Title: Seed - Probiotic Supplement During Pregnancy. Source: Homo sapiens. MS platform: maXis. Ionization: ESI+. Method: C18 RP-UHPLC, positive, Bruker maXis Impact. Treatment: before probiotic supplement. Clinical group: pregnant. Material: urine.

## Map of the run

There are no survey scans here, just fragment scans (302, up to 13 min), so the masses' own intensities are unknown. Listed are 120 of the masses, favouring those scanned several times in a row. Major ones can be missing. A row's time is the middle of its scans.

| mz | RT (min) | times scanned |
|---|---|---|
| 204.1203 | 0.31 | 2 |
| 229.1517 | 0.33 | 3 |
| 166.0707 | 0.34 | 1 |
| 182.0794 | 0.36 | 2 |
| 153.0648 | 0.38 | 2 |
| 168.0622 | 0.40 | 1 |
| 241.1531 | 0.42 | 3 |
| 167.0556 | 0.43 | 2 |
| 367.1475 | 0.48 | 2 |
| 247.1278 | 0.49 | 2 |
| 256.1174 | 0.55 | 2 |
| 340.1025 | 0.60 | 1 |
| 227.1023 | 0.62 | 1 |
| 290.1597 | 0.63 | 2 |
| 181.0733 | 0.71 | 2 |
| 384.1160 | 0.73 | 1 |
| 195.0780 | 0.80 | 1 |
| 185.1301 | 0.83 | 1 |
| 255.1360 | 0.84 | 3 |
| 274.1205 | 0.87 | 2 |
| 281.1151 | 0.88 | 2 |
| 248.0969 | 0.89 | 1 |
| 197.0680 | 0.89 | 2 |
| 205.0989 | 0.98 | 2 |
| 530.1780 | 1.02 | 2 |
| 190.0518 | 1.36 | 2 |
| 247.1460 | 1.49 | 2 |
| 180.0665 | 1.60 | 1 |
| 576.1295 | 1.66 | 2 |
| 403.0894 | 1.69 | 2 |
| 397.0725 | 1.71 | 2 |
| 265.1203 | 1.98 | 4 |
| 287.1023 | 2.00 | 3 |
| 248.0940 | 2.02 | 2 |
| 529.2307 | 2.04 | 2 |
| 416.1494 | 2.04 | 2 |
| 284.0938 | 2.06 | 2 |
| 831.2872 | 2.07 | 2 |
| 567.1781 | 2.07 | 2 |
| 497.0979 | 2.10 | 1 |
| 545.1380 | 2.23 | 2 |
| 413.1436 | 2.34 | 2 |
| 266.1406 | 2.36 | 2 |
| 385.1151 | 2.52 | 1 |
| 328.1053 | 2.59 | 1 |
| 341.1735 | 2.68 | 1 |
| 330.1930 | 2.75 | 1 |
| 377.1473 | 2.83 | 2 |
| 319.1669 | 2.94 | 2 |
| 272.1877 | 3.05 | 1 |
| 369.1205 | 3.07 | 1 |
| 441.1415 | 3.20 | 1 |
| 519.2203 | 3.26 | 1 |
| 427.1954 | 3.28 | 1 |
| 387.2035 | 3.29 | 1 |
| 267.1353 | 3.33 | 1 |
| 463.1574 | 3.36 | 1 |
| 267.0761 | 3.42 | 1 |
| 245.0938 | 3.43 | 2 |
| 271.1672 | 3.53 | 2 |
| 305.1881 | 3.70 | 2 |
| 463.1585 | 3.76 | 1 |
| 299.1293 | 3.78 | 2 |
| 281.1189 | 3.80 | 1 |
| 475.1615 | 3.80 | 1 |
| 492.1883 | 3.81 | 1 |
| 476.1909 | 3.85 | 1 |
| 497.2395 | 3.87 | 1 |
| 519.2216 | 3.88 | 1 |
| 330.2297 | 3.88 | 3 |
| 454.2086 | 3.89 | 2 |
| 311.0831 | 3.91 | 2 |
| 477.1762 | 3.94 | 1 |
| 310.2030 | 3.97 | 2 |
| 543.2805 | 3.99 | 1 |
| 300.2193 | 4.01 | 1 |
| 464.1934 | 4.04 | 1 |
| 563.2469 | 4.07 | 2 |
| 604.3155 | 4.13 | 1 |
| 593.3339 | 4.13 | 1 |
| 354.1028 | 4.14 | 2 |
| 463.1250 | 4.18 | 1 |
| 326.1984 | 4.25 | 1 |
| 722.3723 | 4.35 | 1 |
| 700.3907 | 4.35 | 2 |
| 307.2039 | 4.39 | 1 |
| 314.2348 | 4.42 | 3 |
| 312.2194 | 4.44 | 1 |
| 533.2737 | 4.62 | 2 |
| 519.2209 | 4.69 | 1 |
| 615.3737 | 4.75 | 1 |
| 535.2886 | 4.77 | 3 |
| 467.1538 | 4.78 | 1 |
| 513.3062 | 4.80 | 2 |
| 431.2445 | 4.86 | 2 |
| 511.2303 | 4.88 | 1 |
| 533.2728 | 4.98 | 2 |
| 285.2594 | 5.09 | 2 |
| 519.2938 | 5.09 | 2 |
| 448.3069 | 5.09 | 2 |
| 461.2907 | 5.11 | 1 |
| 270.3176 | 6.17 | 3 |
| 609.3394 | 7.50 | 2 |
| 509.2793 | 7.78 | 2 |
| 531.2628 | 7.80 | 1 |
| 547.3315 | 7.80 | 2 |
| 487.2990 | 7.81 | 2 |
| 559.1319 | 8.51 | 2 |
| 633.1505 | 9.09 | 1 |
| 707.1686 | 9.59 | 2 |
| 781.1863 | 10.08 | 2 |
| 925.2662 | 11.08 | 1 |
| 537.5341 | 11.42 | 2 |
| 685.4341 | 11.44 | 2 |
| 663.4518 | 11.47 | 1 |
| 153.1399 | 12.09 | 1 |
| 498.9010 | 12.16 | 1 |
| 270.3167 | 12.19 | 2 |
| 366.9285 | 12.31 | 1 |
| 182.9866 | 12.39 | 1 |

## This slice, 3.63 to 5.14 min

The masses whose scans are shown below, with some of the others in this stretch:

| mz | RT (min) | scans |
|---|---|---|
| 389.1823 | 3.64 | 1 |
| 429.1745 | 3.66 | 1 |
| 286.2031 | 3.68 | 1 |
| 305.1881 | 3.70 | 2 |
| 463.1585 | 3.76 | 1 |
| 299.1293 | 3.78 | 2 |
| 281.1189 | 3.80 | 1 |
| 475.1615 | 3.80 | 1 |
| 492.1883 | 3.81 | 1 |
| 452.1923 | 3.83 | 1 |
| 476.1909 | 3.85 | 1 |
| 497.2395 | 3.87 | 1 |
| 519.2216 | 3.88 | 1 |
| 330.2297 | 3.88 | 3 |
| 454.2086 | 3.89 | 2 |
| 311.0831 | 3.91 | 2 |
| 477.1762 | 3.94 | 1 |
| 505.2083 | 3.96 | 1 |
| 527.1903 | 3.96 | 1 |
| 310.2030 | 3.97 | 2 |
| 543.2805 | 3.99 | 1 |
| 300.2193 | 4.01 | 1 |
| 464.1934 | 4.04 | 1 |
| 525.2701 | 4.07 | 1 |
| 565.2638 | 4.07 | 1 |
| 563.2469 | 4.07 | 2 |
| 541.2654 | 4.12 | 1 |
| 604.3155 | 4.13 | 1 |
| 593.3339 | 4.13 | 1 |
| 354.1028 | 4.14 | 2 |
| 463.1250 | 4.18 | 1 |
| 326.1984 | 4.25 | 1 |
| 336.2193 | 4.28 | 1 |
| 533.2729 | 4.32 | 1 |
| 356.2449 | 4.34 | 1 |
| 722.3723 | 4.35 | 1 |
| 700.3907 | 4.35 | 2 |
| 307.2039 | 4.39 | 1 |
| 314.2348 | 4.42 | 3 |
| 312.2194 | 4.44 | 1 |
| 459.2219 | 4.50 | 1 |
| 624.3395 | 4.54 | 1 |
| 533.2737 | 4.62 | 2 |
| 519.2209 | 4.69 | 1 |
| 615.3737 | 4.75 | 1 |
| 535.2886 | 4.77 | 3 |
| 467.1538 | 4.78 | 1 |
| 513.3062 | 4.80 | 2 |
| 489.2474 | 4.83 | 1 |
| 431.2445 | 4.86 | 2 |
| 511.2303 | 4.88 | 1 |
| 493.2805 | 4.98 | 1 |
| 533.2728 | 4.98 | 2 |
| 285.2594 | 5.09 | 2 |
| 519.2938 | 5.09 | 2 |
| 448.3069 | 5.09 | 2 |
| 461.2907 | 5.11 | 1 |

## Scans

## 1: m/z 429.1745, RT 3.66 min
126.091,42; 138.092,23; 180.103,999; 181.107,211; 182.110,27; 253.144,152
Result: Ion formula C18H30NaO10+; adduct and structure open. A better scan would help confirm this. Much of the strong signal is not assigned to this ion.

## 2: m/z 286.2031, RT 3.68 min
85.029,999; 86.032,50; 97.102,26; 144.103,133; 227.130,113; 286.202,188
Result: Ion formula C15H28NO4+; adduct and structure open. Estimated probability 1.00. Class: Fatty Acyls.
Fragment ions: 85.029 C4H5O2+; 144.103 C7H14NO2+; 227.130 C12H19O4+ loss of C3H9N; 286.202 C15H28NO4+ precursor

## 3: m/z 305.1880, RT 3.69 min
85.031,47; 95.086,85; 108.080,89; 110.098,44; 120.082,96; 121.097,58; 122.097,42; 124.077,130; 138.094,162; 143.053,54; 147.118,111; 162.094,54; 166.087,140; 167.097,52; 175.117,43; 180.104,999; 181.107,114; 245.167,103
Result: Ion formula C17H25N2O3+; adduct and structure open. Estimated probability 0.98.
Fragment ions: 85.031 C4H5O2+; 95.086 C7H11+; 108.080 C7H10N+; 110.098 C7H12N+; 120.082 C8H10N+; 121.097 C4H13N2O2+; 122.097 C8H12N+; 124.077 C7H10NO+; 138.094 C8H12NO+; 147.118 C11H15+; 162.094 C10H12NO+; 166.087 C9H12NO2+; 180.104 C10H14NO2+; 245.167 C15H21N2O+ loss of C2H4O2

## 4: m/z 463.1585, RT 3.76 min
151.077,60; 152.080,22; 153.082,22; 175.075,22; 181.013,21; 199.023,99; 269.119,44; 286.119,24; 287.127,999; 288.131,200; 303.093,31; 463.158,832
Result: Likely formula C21H28O10 ([M+Na]+, ion C21H28NaO10+). Estimated probability 0.95.
Candidates for C21H28O10 [M+Na]+, with the chance of each: gamma-CEHC glucuronide, Cc1c(OC2OC(C(=O)O)C(O)C(O)C2O)cc2c(c1C)OC(C)(CCC(=O)O)CC2, p=0.44; something else, p=0.56
Fragment ions: 151.077 C9H11O2+; 199.023 C6H8NaO6+; 287.127 C15H20NaO4+; 463.158 C21H28NaO10+ precursor

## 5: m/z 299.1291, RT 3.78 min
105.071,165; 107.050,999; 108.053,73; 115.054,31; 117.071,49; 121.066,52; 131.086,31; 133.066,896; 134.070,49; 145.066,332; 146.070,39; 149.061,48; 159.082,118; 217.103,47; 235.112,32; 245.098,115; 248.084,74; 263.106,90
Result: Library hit: Enterolactone; C18H18O4; [M+H]+; O=C1OCC(Cc2cccc(O)c2)C1Cc1cccc(O)c1. Class: Lignans, neolignans and related compounds > Furanoid lignans.
Fragment ions: 105.071 C8H9+; 107.050 C7H7O+; 121.066 C8H9O+; 133.066 C9H9O+; 145.066 C10H9O+; 149.061 C9H9O2+; 159.082 C11H11O+; 217.103 C17H13+; 235.112 C17H15O+ loss of CH2O2 + H2O; 245.098 C18H13O+ loss of 3 H2O; 263.106 C18H15O2+ loss of 2 H2O

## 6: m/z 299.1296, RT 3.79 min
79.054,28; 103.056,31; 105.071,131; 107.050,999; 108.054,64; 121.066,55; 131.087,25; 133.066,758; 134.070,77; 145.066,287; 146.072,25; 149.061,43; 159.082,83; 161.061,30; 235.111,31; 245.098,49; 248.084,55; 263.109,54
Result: [M+H]+ of C18H18O4. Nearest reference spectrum Enterolactone, O=C1OCC(Cc2cccc(O)c2)C1Cc1cccc(O)c1; the fit is partial, so an isomer is as likely. Compound class: Furanoid lignans.
Fragment ions: 105.071 C8H9+; 107.050 C7H7O+; 121.066 C8H9O+; 133.066 C9H9O+; 145.066 C10H9O+; 149.061 C9H9O2+; 159.082 C11H11O+; 161.061 C10H9O2+; 235.111 C17H15O+ loss of CH2O2 + H2O; 245.098 C18H13O+ loss of 3 H2O; 263.109 C18H15O2+ loss of 2 H2O

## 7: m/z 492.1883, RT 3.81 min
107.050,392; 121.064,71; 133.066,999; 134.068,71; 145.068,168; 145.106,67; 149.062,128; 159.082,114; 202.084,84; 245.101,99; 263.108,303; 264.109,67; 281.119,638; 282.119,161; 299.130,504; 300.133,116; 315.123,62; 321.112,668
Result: Tentatively Enterolactone 3''-glucuronide, O=C1OCC(Cc2cccc(OC3OC(C(=O)O)C(O)C(O)C3O)c2)C1Cc1cccc(O)c1 or a related isomer (C24H26O10, [M+NH4]+). Estimated probability 0.51. Class: Lignan glycosides.
Candidates for C24H26O10 [M+NH4]+, with the chance of each: Enterolactone 3''-glucuronide, O=C1OCC(Cc2cccc(OC3OC(C(=O)O)C(O)C(O)C3O)c2)C1Cc1cccc(O)c1, p=0.26; Enterolactone 3'-glucuronide, O=C1OCC(Cc2cccc(O)c2)C1Cc1cccc(OC2OC(C(=O)O)C(O)C(O)C2O)c1, p=0.24; something else, p=0.50
Fragment ions: 107.050 C7H7O+; 133.066 C9H9O+; 149.062 C9H9O2+; 159.082 C11H11O+; 245.101 C18H13O+; 263.108 C18H15O2+; 281.119 C18H17O3+; 282.119 C10H20NO8+; 299.130 C18H19O4+; 315.123 C18H19O5+

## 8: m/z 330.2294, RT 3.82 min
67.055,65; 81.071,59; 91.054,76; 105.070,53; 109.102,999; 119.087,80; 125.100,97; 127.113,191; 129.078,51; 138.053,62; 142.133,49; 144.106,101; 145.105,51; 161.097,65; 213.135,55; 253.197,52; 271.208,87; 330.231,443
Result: Ion formula C17H32NO5+; adduct and structure open. Estimated probability 0.91.
Fragment ions: 67.055 C5H7+; 81.071 C6H9+; 91.054 C7H7+; 105.070 C8H9+; 109.102 C8H13+; 119.087 C9H11+; 127.113 C8H15O+; 161.097 C11H13O+; 330.231 C17H32NO5+ precursor

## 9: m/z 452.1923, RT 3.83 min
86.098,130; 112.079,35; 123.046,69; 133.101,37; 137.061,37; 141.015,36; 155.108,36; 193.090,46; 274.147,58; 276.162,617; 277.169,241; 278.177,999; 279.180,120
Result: Likely formula C22H29NO9 ([M+H]+, ion C22H30NO9+). Estimated probability 0.71. Class: Organooxygen compounds.
Fragment ions: 86.098 C5H12N+; 123.046 C7H7O2+; 274.147 C16H20NO3+; 276.162 C16H22NO3+; 278.177 C16H24NO3+

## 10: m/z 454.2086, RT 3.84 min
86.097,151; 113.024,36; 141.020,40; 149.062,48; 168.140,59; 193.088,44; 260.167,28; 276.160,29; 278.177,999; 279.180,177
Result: Likely formula C22H31NO9 ([M+H]+, ion C22H32NO9+). Estimated probability 0.99. Class: Organooxygen compounds.
Candidates for C22H31NO9 [M+H]+, with the chance of each: O=C(O)C1OC(Oc2cc(CCCCC(=O)N3CCCCC3)ccc2O)C(O)C(O)C1O (in silico), p=0.12; O=C(O)C1OC(Oc2ccc(CCCCC(=O)N3CCCCC3)cc2O)C(O)C(O)C1O (in silico), p=0.10; something else, p=0.78
Fragment ions: 86.097 C5H12N+; 149.062 C9H9O2+; 168.140 C10H18NO+; 193.088 C11H13O3+; 278.177 C16H24NO3+

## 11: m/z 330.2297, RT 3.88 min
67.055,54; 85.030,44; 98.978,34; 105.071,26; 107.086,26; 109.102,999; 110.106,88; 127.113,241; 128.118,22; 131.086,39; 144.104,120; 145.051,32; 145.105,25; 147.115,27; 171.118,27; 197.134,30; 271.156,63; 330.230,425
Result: Ion formula C17H32NO5+; adduct and structure open. Estimated probability 0.91.
Fragment ions: 67.055 C5H7+; 85.030 C4H5O2+; 109.102 C8H13+; 127.113 C8H15O+; 144.104 C7H14NO2+; 271.156 C14H23O5+ loss of C3H9N; 330.230 C17H32NO5+ precursor

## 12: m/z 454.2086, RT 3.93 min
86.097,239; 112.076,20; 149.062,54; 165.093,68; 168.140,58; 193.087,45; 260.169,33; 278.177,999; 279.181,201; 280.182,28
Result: Likely formula C22H31NO9 ([M+H]+, ion C22H32NO9+). Estimated probability 0.99. Class: Organooxygen compounds.
Candidates for C22H31NO9 [M+H]+, with the chance of each: O=C(O)C1OC(Oc2cc(CCCCC(=O)N3CCCCC3)ccc2O)C(O)C(O)C1O (in silico), p=0.12; O=C(O)C1OC(Oc2ccc(CCCCC(=O)N3CCCCC3)cc2O)C(O)C(O)C1O (in silico), p=0.10; something else, p=0.78
Fragment ions: 86.097 C5H12N+; 149.062 C9H9O2+; 165.093 C10H13O2+; 168.140 C10H18NO+; 193.087 C11H13O3+; 278.177 C16H24NO3+

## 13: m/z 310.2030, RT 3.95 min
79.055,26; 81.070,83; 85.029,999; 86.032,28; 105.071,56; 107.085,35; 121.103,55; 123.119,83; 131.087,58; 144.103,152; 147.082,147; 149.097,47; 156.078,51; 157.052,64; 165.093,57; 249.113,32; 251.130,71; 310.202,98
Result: [M+H]+ of CAR 10:3, C17H27NO4 (rule-based lipid annotation).
Fragment ions: 81.070 C6H9+; 85.029 C4H5O2+; 105.071 C8H9+; 121.103 C9H13+; 123.119 C9H15+; 131.087 C10H11+; 144.103 C7H14NO2+; 147.082 C10H11O+; 149.097 C10H13O+; 157.052 C7H9O4+; 165.093 C10H13O2+; 251.130 C14H19O4+ loss of C3H9N; 310.202 C17H28NO4+ precursor

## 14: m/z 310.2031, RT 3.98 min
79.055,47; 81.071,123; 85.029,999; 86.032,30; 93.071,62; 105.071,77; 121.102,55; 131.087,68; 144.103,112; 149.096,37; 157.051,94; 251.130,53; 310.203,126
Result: Lipid: CAR 10:3 (C17H27NO4, [M+H]+).
Fragment ions: 79.055 C6H7+; 81.071 C6H9+; 85.029 C4H5O2+; 93.071 C7H9+; 105.071 C8H9+; 121.102 C9H13+; 131.087 C10H11+; 144.103 C7H14NO2+; 157.051 C7H9O4+; 251.130 C14H19O4+ loss of C3H9N; 310.203 C17H28NO4+ precursor

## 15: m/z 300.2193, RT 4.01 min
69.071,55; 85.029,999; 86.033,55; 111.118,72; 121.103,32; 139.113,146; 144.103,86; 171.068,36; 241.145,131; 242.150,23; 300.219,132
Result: CAR 9:1, C16H29NO4, [M+H]+; acylcarnitine by its class-specific fragments.
Fragment ions: 69.071 C5H9+; 85.029 C4H5O2+; 111.118 C8H15+; 139.113 C9H15O+; 144.103 C7H14NO2+; 241.145 C13H21O4+ loss of C3H9N; 300.219 C16H30NO4+ precursor

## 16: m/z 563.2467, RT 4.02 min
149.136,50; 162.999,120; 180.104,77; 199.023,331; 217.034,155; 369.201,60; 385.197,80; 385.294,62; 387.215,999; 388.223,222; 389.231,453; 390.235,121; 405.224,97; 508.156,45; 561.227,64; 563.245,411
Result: Likely formula C27H40O11 ([M+Na]+, ion C27H40NaO11+). Estimated probability 0.95. Class: Steroids and steroid derivatives.
Candidates for C27H40O11 [M+Na]+, with the chance of each: Tetrahydroaldosterone-3-glucuronide, CC12CCC(OC3OC(C(=O)O)C(O)C(O)C3O)CC1CCC1C2C2CC3(C(O)O2)C(C(=O)CO)CCC13, p=0.45; CC12CCC(O)CC1CCC1C2C(=O)CC2(C)C1CCC2(O)C(=O)COC1OC(C(=O)O)C(O)C(O)C1O, p=0.10; something else, p=0.45
Fragment ions: 387.215 C21H32NaO5+; 405.224 C21H34NaO6+; 563.245 C27H40NaO11+ precursor

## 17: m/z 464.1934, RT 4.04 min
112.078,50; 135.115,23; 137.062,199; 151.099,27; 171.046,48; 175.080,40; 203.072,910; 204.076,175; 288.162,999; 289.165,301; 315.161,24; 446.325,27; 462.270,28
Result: Likely formula C23H29NO9 ([M+H]+, ion C23H30NO9+). Estimated probability 0.96. Class: Organooxygen compounds.
Candidates for C23H29NO9 [M+H]+, with the chance of each: COc1cc(C=CC=CC(=O)N2CCCCC2)ccc1OC1OC(C(=O)O)C(O)C(O)C1O (in silico), p=0.21; COc1ccc(C=CC=CC(=O)N2CCCCC2)cc1OC1OC(C(=O)O)C(O)C(O)C1O (in silico), p=0.03; something else, p=0.76
Fragment ions: 112.078 C6H10NO+; 137.062 C8H9O2+; 171.046 C11H7O2+; 203.072 C12H11O3+; 288.162 C17H22NO3+

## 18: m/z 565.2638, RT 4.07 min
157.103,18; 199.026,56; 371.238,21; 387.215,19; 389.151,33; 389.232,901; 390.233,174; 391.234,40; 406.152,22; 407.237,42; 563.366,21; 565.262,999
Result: Likely formula C27H42O11 ([M+Na]+, ion C27H42NaO11+). Estimated probability 0.98. Class: Steroids and steroid derivatives.
Candidates for C27H42O11 [M+Na]+, with the chance of each: Cortolone-3-glucuronide, CC12CC(OC3OC(C(=O)O)C(O)C(O)C3O)CCC1CCC1C2C(=O)CC2(C)C1CCC2(O)C(O)CO, p=0.21; CC12CCC(O)CC1CCC1C2C(O)CC2(C)C1CCC2(O)C(=O)COC1OC(C(=O)O)C(O)C(O)C1O, p=0.11; CC12CCC(OC3OC(C(=O)O)C(O)C(O)C3O)CC1CCC1C2C(O)CC2(C)C1CCC2(O)C(=O)CO, p=0.08; CC12CC(=O)C(OC3OC(C(=O)O)C(O)C(O)C3O)CC1CCC1C2C(O)CC2(C)C1CCC2(O)CCO, p=0.05; something else, p=0.55
Fragment ions: 199.026 C8H7O6+; 389.232 C21H34NaO5+; 565.262 C27H42NaO11+ precursor

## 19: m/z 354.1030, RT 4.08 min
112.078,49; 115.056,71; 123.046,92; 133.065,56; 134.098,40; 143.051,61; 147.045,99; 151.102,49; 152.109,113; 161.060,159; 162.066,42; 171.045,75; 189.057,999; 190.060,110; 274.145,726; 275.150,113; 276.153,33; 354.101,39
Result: Likely formula C16H19NO6S ([M+H]+, ion C16H20NO6S+). Estimated probability 0.99.
Candidates for C16H19NO6S [M+H]+, with the chance of each: O=C(C=CC=Cc1ccc(O)c(OS(=O)(=O)O)c1)N1CCCCC1 (in silico), p=0.08; O=C(C=CC=Cc1ccc(OS(=O)(=O)O)c(O)c1)N1CCCCC1 (in silico), p=0.07; something else, p=0.85
Fragment ions: 112.078 C6H10NO+; 115.056 C9H7+; 123.046 C7H7O2+; 133.065 C9H9O+; 143.051 C10H7O+; 147.045 C9H7O2+; 152.109 C9H14NO+; 161.060 C10H9O2+; 171.045 C11H7O2+; 189.057 C11H9O3+; 274.145 C16H20NO3+ loss of SO3; 354.101 C16H20NO6S+ precursor

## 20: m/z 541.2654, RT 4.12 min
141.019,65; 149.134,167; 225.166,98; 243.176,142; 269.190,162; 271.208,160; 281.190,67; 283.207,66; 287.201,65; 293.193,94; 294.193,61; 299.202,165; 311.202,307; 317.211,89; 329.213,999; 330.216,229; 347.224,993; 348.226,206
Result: Elutes with scan 16, and together they fit one molecule, C27H40O11, as [M+Na]+ there and [M+H]+ here. Tentatively CC12CCC(OC3OC(C(=O)O)C(O)C(O)C3O)CC1CCC1C2C(=O)CC2(C)C1CCC2(O)C(=O)CO or a related isomer (C27H40O11, [M+H]+). Estimated probability 0.51. Class: Steroids and steroid derivatives.
Candidates for C27H40O11 [M+H]+, with the chance of each: CC12CCC(OC3OC(C(=O)O)C(O)C(O)C3O)CC1CCC1C2C(=O)CC2(C)C1CCC2(O)C(=O)CO, p=0.33; CC12CCC(O)CC1CCC1C2C(=O)CC2(C)C1CCC2(O)C(=O)COC1OC(C(=O)O)C(O)C(O)C1O, p=0.23; something else, p=0.44
Fragment ions: 141.019 C6H5O4+; 149.134 C11H17+; 225.166 C17H21+; 243.176 C17H23O+; 269.190 C19H25O+; 271.208 C19H27O+; 281.190 C20H25O+; 283.207 C20H27O+; 287.201 C19H27O2+; 293.193 C21H25O+; 299.202 C20H27O2+; 311.202 C21H27O2+; 317.211 C20H29O3+; 329.213 C21H29O3+; 347.224 C21H31O4+

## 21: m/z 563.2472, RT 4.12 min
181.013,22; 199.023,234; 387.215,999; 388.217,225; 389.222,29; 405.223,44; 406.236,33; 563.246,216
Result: Comes out with scan 20, and together they fit one molecule, C27H40O11, as [M+H]+ there and [M+Na]+ here. So this ion is probably C27H40NaO11+.
Candidates for C27H40O11 [M+Na]+, with the chance of each: Tetrahydroaldosterone-3-glucuronide, CC12CCC(OC3OC(C(=O)O)C(O)C(O)C3O)CC1CCC1C2C2CC3(C(O)O2)C(C(=O)CO)CCC13, p=0.17; CC12CCC(O)CC1CCC1C2C(=O)CC2(C)C1CCC2(O)C(=O)COC1OC(C(=O)O)C(O)C(O)C1O, p=0.12; something else, p=0.71
Fragment ions: 199.023 C6H8NaO6+; 387.215 C21H32NaO5+; 563.246 C27H40NaO11+ precursor

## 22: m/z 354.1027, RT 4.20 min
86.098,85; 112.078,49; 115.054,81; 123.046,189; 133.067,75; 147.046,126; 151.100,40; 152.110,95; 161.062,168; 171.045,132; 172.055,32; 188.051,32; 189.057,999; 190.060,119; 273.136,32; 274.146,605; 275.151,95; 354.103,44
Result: Likely formula C16H19NO6S ([M+H]+, ion C16H20NO6S+). Estimated probability 0.99.
Candidates for C16H19NO6S [M+H]+, with the chance of each: O=C(C=CC=Cc1ccc(O)c(OS(=O)(=O)O)c1)N1CCCCC1 (in silico), p=0.08; O=C(C=CC=Cc1ccc(OS(=O)(=O)O)c(O)c1)N1CCCCC1 (in silico), p=0.07; something else, p=0.85
Fragment ions: 86.098 C5H12N+; 112.078 C6H10NO+; 115.054 C9H7+; 123.046 C7H7O2+; 133.067 C9H9O+; 147.046 C9H7O2+; 152.110 C9H14NO+; 161.062 C10H9O2+; 171.045 C11H7O2+; 189.057 C11H9O3+; 274.146 C16H20NO3+ loss of SO3; 354.103 C16H20NO6S+ precursor

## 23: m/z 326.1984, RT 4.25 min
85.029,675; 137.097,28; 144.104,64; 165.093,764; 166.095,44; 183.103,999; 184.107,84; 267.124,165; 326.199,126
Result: CAR 10:3;O, C17H27NO5, [M+H]+; acylcarnitine by its class-specific fragments.
Fragment ions: 85.029 C4H5O2+; 144.104 C7H14NO2+; 165.093 C10H13O2+; 183.103 C10H15O3+; 267.124 C14H19O5+ loss of C3H9N; 326.199 C17H28NO5+ precursor

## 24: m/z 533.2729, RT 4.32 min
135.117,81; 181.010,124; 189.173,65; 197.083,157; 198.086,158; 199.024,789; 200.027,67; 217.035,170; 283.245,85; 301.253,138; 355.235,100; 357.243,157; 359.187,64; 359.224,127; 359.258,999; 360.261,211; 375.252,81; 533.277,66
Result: Likely formula C27H42O9 ([M+Na]+, ion C27H42NaO9+). Estimated probability 0.94. Class: Steroids and steroid derivatives.
Candidates for C27H42O9 [M+Na]+, with the chance of each: 17alpha-hydroxypregnanolone glucuronide, CC(=O)C1(O)CCC2C3CCC4CC(OC5OC(C(=O)O)C(O)C(O)C5O)CCC4(C)C3CCC21C, p=0.07; CC12CCC(O)CC1CCC1C2CCC2(C)C(C(=O)COC3OC(C(=O)O)C(O)C(O)C3O)CCC12, p=0.03; something else, p=0.90
Fragment ions: 135.117 C10H15+; 197.083 C10H13O4+; 283.245 C21H31+; 355.235 C16H35O8+; 357.243 C21H34NaO3+; 375.252 C21H36NaO4+; 533.277 C27H42NaO9+ precursor

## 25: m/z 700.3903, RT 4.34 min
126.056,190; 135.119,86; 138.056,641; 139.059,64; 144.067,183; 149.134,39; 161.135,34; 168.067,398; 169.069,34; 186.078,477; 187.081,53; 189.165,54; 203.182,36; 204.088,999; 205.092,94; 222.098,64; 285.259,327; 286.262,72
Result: Ion formula C35H58NO13+; adduct and structure open. Estimated probability 0.92. Class: Steroids and steroid derivatives.
Fragment ions: 126.056 C6H8NO2+; 135.119 C10H15+; 138.056 C7H8NO2+; 144.067 C6H10NO3+; 168.067 C8H10NO3+; 186.078 C8H12NO4+; 189.165 C14H21+; 204.088 C8H14NO5+; 222.098 C8H16NO6+; 285.259 C21H33+

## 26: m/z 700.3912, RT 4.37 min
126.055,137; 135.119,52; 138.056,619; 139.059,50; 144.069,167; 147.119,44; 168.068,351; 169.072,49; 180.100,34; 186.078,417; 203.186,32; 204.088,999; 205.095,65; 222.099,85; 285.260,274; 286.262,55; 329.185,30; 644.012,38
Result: Likely formula C35H57NO13 ([M+H]+, ion C35H58NO13+). Estimated probability 0.91. Class: Steroids and steroid derivatives.
Fragment ions: 126.055 C6H8NO2+; 135.119 C10H15+; 138.056 C7H8NO2+; 147.119 C11H15+; 168.068 C8H10NO3+; 186.078 C8H12NO4+; 204.088 C8H14NO5+; 222.099 C8H16NO6+; 285.260 C21H33+

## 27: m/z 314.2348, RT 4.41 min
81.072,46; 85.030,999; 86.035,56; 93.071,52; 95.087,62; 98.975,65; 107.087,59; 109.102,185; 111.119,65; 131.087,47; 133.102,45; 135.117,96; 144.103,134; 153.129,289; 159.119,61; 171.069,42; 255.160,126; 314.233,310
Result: Level 3: CAR 10:1 | C17H31NO4 | [M+H]+. Double-bond position and branching are not determined.
Fragment ions: 81.072 C6H9+; 85.030 C4H5O2+; 93.071 C7H9+; 95.087 C7H11+; 107.087 C8H11+; 109.102 C8H13+; 111.119 C8H15+; 131.087 C10H11+; 133.102 C10H13+; 135.117 C10H15+; 144.103 C7H14NO2+; 153.129 C10H17O+; 159.119 C12H15+; 255.160 C14H23O4+ loss of C3H9N; 314.233 C17H32NO4+ precursor

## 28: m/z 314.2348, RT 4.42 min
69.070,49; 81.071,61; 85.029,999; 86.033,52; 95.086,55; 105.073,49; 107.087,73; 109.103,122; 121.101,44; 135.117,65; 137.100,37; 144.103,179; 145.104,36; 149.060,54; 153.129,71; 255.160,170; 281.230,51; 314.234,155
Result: Level 3: CAR 10:1 | C17H31NO4 | [M+H]+.
Fragment ions: 69.070 C5H9+; 81.071 C6H9+; 85.029 C4H5O2+; 95.086 C7H11+; 107.087 C8H11+; 109.103 C8H13+; 121.101 C9H13+; 135.117 C10H15+; 144.103 C7H14NO2+; 149.060 C9H9O2+; 153.129 C10H17O+; 255.160 C14H23O4+ loss of C3H9N; 314.234 C17H32NO4+ precursor

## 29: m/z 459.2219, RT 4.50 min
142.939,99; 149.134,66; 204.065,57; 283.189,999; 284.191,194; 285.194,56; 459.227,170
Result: Likely formula C20H36O10 ([M+Na]+, ion C20H36NaO10+). Estimated probability 0.96. Class: Fatty Acyls.
Fragment ions: 149.134 C11H17+; 283.189 C14H28NaO4+; 459.227 C20H36NaO10+ precursor

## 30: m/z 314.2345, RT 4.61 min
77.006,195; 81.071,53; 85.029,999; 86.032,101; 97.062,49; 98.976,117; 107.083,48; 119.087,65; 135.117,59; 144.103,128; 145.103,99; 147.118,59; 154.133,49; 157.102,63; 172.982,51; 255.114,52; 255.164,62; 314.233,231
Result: CAR 10:1, C17H31NO4, [M+H]+; acylcarnitine by its class-specific fragments.
Fragment ions: 81.071 C6H9+; 85.029 C4H5O2+; 119.087 C9H11+; 135.117 C10H15+; 144.103 C7H14NO2+; 145.103 C11H13+; 147.118 C11H15+; 157.102 C12H13+; 255.164 C14H23O4+ loss of C3H9N; 314.233 C17H32NO4+ precursor

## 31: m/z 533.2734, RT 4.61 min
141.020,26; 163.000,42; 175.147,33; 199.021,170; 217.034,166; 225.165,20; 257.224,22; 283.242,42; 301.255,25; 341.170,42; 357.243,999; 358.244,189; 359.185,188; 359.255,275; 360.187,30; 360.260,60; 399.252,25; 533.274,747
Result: Likely formula C27H42O9 ([M+Na]+, ion C27H42NaO9+). Estimated probability 0.98. Class: Steroids and steroid derivatives.
Candidates for C27H42O9 [M+Na]+, with the chance of each: 17alpha-hydroxypregnanolone glucuronide, CC(=O)C1(O)CCC2C3CCC4CC(OC5OC(C(=O)O)C(O)C(O)C5O)CCC4(C)C3CCC21C, p=0.18; CC12CCC(O)CC1CCC1C2CCC2(C)C(C(=O)COC3OC(C(=O)O)C(O)C(O)C3O)CCC12, p=0.06; CC12CCC(OC3OC(C(=O)O)C(O)C(O)C3O)CC1CCC1C2CCC2(C)C(C(=O)CO)CCC12, p=0.04; something else, p=0.72
Fragment ions: 163.000 C6H4NaO4+; 357.243 C21H34NaO3+; 359.255 C21H36NaO3+; 533.274 C27H42NaO9+ precursor

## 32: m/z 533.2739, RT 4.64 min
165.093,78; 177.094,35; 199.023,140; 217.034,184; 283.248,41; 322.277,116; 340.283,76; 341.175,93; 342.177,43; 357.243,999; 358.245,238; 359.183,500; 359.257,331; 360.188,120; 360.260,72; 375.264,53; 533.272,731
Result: Likely formula C27H42O9 ([M+Na]+, ion C27H42NaO9+). Estimated probability 0.97. Class: Steroids and steroid derivatives.
Candidates for C27H42O9 [M+Na]+, with the chance of each: 17alpha-hydroxypregnanolone glucuronide, CC(=O)C1(O)CCC2C3CCC4CC(OC5OC(C(=O)O)C(O)C(O)C5O)CCC4(C)C3CCC21C, p=0.18; CC12CCC(O)CC1CCC1C2CCC2(C)C(C(=O)COC3OC(C(=O)O)C(O)C(O)C3O)CCC12, p=0.06; CC12CCC(OC3OC(C(=O)O)C(O)C(O)C3O)CC1CCC1C2CCC2(C)C(C(=O)CO)CCC12, p=0.04; something else, p=0.72
Fragment ions: 165.093 C10H13O2+; 199.023 C6H8NaO6+; 341.175 C19H26NaO4+; 357.243 C21H34NaO3+; 359.183 C19H28NaO5+; 359.257 C21H36NaO3+; 533.272 C27H42NaO9+ precursor

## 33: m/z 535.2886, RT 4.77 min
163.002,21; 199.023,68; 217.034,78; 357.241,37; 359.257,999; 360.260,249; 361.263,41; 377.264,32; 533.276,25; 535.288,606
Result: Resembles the [M+Na]+ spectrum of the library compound (CC(CCC(=O)O)C1CCC2C3CCC4CC(OC5OC(C(=O)O)C(O)C(O)C5O)CCC4(C)C3CC(O)C12C, m/z 591.3140); the precursor differs by -C3H4O. Likely C27H44O9, observed as [M+Na]+. The formula is firmer than the structure.
Fragment ions: 163.002 C6H4NaO4+; 199.023 C6H8NaO6+; 359.257 C21H36NaO3+; 535.288 C27H44NaO9+ precursor

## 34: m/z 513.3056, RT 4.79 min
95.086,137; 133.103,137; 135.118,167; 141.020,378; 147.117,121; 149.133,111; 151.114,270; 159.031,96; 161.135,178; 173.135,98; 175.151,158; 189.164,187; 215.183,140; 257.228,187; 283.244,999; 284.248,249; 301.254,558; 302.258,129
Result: Comes out with scan 33, and together they fit one molecule, C27H44O9, as [M+Na]+ there and [M+H]+ here. The ion is then C27H45O9+.
Fragment ions: 95.086 C7H11+; 133.103 C10H13+; 135.118 C10H15+; 141.020 C6H5O4+; 147.117 C11H15+; 149.133 C11H17+; 151.114 C10H15O+; 159.031 C6H7O5+; 161.135 C12H17+; 173.135 C13H17+; 175.151 C13H19+; 189.164 C14H21+; 215.183 C16H23+; 257.228 C19H29+; 283.244 C21H31+; 301.254 C21H33O+

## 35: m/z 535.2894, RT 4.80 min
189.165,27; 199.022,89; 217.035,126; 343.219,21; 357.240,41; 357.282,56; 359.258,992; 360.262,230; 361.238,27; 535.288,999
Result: Likely formula C27H44O9 ([M+Na]+, ion C27H44NaO9+). Estimated probability 0.98. Class: Steroids and steroid derivatives.
Candidates for C27H44O9 [M+Na]+, with the chance of each: Pregnanetriol 3a-O-b-glucuronide, CC(O)C1(O)CCC2C3CCC4CC(OC5OC(C(=O)O)C(O)C(O)C5O)CCC4(C)C3CCC21C, p=0.09; CC(O)C1CCC2C3CC(O)C4CC(OC5OC(C(=O)O)C(O)C(O)C5O)CCC4(C)C3CCC12C, p=0.04; something else, p=0.87
Fragment ions: 199.022 C6H8NaO6+; 357.240 C21H34NaO3+; 359.258 C21H36NaO3+; 535.288 C27H44NaO9+ precursor

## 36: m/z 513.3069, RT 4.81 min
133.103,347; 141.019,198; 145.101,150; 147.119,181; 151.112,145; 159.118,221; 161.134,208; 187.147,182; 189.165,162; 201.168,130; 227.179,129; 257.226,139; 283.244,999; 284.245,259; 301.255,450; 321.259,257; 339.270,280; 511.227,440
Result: Comes out with scan 33, and together they fit one molecule, C27H44O9, as [M+Na]+ there and [M+H]+ here. The ion is then C27H45O9+.
Fragment ions: 133.103 C10H13+; 141.019 C6H5O4+; 145.101 C11H13+; 147.119 C11H15+; 151.112 C10H15O+; 159.118 C12H15+; 161.134 C12H17+; 189.165 C14H21+; 227.179 C17H23+; 283.244 C21H31+; 301.255 C21H33O+; 321.259 C24H33+; 339.270 C24H35O+

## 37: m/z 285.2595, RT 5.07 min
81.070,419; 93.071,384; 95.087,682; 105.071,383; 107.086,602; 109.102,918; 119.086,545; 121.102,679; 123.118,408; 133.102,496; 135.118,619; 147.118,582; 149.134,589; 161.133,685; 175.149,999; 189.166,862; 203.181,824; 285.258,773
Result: Ion formula C21H33+; adduct and structure open. Estimated probability 1.00.
Fragment ions: 81.070 C6H9+; 93.071 C7H9+; 95.087 C7H11+; 105.071 C8H9+; 107.086 C8H11+; 109.102 C8H13+; 119.086 C9H11+; 121.102 C9H13+; 123.118 C9H15+; 133.102 C10H13+; 135.118 C10H15+; 147.118 C11H15+; 149.134 C11H17+; 161.133 C12H17+; 175.149 C13H19+; 189.166 C14H21+ loss of C7H12; 203.181 C15H23+ loss of C6H10; 285.258 C21H33+ precursor

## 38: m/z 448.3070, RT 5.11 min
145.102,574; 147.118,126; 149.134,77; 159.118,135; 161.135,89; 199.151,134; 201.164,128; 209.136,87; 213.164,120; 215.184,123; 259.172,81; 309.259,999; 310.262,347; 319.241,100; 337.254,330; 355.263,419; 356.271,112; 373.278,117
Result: Ion formula C26H42NO5+; adduct and structure open. Estimated probability 1.00. Class: Steroids and steroid derivatives.
Fragment ions: 145.102 C11H13+; 147.118 C11H15+; 149.134 C11H17+; 159.118 C12H15+; 161.135 C12H17+; 199.151 C15H19+; 201.164 C15H21+; 209.136 C16H17+; 213.164 C16H21+; 259.172 C17H23O2+; 309.259 C23H33+; 319.241 C24H31+; 337.254 C24H33O+; 355.263 C24H35O2+ loss of C2H7NO3; 373.278 C24H37O3+ loss of C2H5NO2

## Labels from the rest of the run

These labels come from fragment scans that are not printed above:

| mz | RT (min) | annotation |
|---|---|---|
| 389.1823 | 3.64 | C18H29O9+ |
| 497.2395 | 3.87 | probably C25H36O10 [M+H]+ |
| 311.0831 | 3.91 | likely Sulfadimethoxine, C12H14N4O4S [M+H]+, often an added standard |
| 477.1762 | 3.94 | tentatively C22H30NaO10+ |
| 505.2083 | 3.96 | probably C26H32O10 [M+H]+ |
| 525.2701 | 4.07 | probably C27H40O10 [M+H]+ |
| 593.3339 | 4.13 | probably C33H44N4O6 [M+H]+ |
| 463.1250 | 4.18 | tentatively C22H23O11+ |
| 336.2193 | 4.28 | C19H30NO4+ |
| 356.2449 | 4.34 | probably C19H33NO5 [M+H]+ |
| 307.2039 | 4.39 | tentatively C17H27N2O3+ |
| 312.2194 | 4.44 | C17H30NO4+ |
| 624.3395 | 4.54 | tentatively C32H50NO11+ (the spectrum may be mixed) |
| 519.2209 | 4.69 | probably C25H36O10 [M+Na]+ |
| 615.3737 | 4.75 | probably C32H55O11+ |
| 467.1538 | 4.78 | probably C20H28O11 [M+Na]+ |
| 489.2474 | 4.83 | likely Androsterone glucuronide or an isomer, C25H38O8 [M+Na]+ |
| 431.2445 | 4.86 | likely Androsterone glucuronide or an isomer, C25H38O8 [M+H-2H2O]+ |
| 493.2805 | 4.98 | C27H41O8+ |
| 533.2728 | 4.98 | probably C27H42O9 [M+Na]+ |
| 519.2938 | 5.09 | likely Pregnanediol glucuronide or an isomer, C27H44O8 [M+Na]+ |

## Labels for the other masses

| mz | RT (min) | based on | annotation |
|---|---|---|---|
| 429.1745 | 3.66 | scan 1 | probably C18H30NaO10+ (the spectrum may be mixed) |
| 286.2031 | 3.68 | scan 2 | C15H28NO4+ |
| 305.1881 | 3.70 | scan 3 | C17H25N2O3+ |
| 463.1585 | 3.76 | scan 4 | probably C21H28O10 [M+Na]+ |
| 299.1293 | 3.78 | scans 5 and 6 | putatively Enterolactone, C18H18O4 [M+H]+ |
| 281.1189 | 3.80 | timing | probably [M+H-H2O]+ of the molecule that gives 299.1293 (putatively Enterolactone) |
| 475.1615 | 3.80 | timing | probably [M+H]+ of the molecule that gives 492.1883 (tentatively Enterolactone 3''-glucuronide or an isomer) |
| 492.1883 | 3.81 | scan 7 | tentatively Enterolactone 3''-glucuronide or an isomer, C24H26O10 [M+NH4]+ |
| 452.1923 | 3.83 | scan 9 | probably C22H29NO9 [M+H]+ |
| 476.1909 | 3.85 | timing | probably [M+Na]+ of the molecule that gives 454.2086 (C22H31NO9) |
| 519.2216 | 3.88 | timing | probably [M+Na]+ of the molecule that gives 497.2395 (C25H36O10) |
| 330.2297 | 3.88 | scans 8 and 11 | C17H32NO5+ |
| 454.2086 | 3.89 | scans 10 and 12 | probably C22H31NO9 [M+H]+ |
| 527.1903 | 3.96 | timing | probably [M+Na]+ of the molecule that gives 505.2083 (C26H32O10) |
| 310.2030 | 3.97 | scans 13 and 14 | CAR 10:3, C17H27NO4 [M+H]+ |
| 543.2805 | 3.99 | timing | probably [M+H]+ of the molecule that gives 565.2638 (C27H42O11) |
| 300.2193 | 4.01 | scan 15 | CAR 9:1, C16H29NO4 [M+H]+ |
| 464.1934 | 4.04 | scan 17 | probably C23H29NO9 [M+H]+ |
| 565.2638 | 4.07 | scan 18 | probably C27H42O11 [M+Na]+ |
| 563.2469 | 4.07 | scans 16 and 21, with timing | probably [M+Na]+ of the molecule that gives 541.2654 (C27H40O11) |
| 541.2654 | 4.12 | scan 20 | tentatively CC12CCC(OC3OC(C(=O)O)C(O)C(O)C3O)CC1CCC1C2C(=O)CC2(C)C1CCC2(O)C(=O)CO or an isomer, C27H40O11 [M+H]+ |
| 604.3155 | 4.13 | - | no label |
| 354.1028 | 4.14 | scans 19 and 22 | probably C16H19NO6S [M+H]+ |
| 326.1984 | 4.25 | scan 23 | CAR 10:3;O, C17H27NO5 [M+H]+ |
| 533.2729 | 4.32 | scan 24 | probably C27H42O9 [M+Na]+ |
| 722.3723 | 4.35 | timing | probably [M+Na]+ of the molecule that gives 700.3907 (C35H57NO13) |
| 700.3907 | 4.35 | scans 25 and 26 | probably C35H57NO13 [M+H]+ |
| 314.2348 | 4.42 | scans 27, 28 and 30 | CAR 10:1, C17H31NO4 [M+H]+ |
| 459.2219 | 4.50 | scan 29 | probably C20H36O10 [M+Na]+ |
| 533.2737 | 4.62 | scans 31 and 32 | probably C27H42O9 [M+Na]+ |
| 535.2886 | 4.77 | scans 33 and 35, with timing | probably [M+Na]+ of the molecule that gives 513.3062 (C27H44O9) |
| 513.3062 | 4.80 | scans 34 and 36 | probably C27H44O9 [M+H]+ |
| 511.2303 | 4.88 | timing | probably [M+2Na-H]+ of the molecule that gives 489.2474 (likely Androsterone glucuronide or an isomer) |
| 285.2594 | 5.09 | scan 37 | C21H33+ |
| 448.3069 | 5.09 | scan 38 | C26H42NO5+ |
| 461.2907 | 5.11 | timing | probably [M+H-2H2O]+ of the molecule that gives 519.2938 (likely Pregnanediol glucuronide or an isomer) |

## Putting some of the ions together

- At 3.78 min, 2 masses probably come from one molecule, putatively Enterolactone (C18H18O4): 299.1293 [M+H]+ and 281.1189 [M+H-H2O]+.
- At 3.81 min, 2 masses probably come from one molecule, tentatively Enterolactone 3''-glucuronide or an isomer (C24H26O10): 492.1883 [M+NH4]+ and 475.1615 [M+H]+.
- At 3.87 min, 2 masses probably come from one molecule, C25H36O10: 497.2395 [M+H]+ and 519.2216 [M+Na]+.
- At 3.89 min, 2 masses probably come from one molecule, C22H31NO9: 454.2086 [M+H]+ and 476.1909 [M+Na]+.
- At 3.96 min, 2 masses probably come from one molecule, C26H32O10: 505.2083 [M+H]+ and 527.1903 [M+Na]+.
- At 4.07 min, 2 masses probably come from one molecule, C27H42O11: 565.2638 [M+Na]+ and 543.2805 [M+H]+.
- At 4.12 min, 2 masses probably come from one molecule, tentatively CC12CCC(OC3OC(C(=O)O)C(O)C(O)C3O)CC1CCC1C2C(=O)CC2(C)C1CCC2(O)C(=O)CO or an isomer (C27H40O11): 541.2654 [M+H]+ and 563.2469 [M+Na]+.
- At 4.35 min, 2 masses probably come from one molecule, C35H57NO13: 700.3907 [M+H]+ and 722.3723 [M+Na]+.
- At 4.80 min, 2 masses probably come from one molecule, C27H44O9: 513.3062 [M+H]+ and 535.2886 [M+Na]+.
- At 4.83 min, 2 masses probably come from one molecule, likely Androsterone glucuronide or an isomer (C25H38O8): 489.2474 [M+Na]+ and 511.2303 [M+2Na-H]+.
- At 5.09 min, 2 masses probably come from one molecule, likely Pregnanediol glucuronide or an isomer (C27H44O8): 519.2938 [M+Na]+ and 461.2907 [M+H-2H2O]+.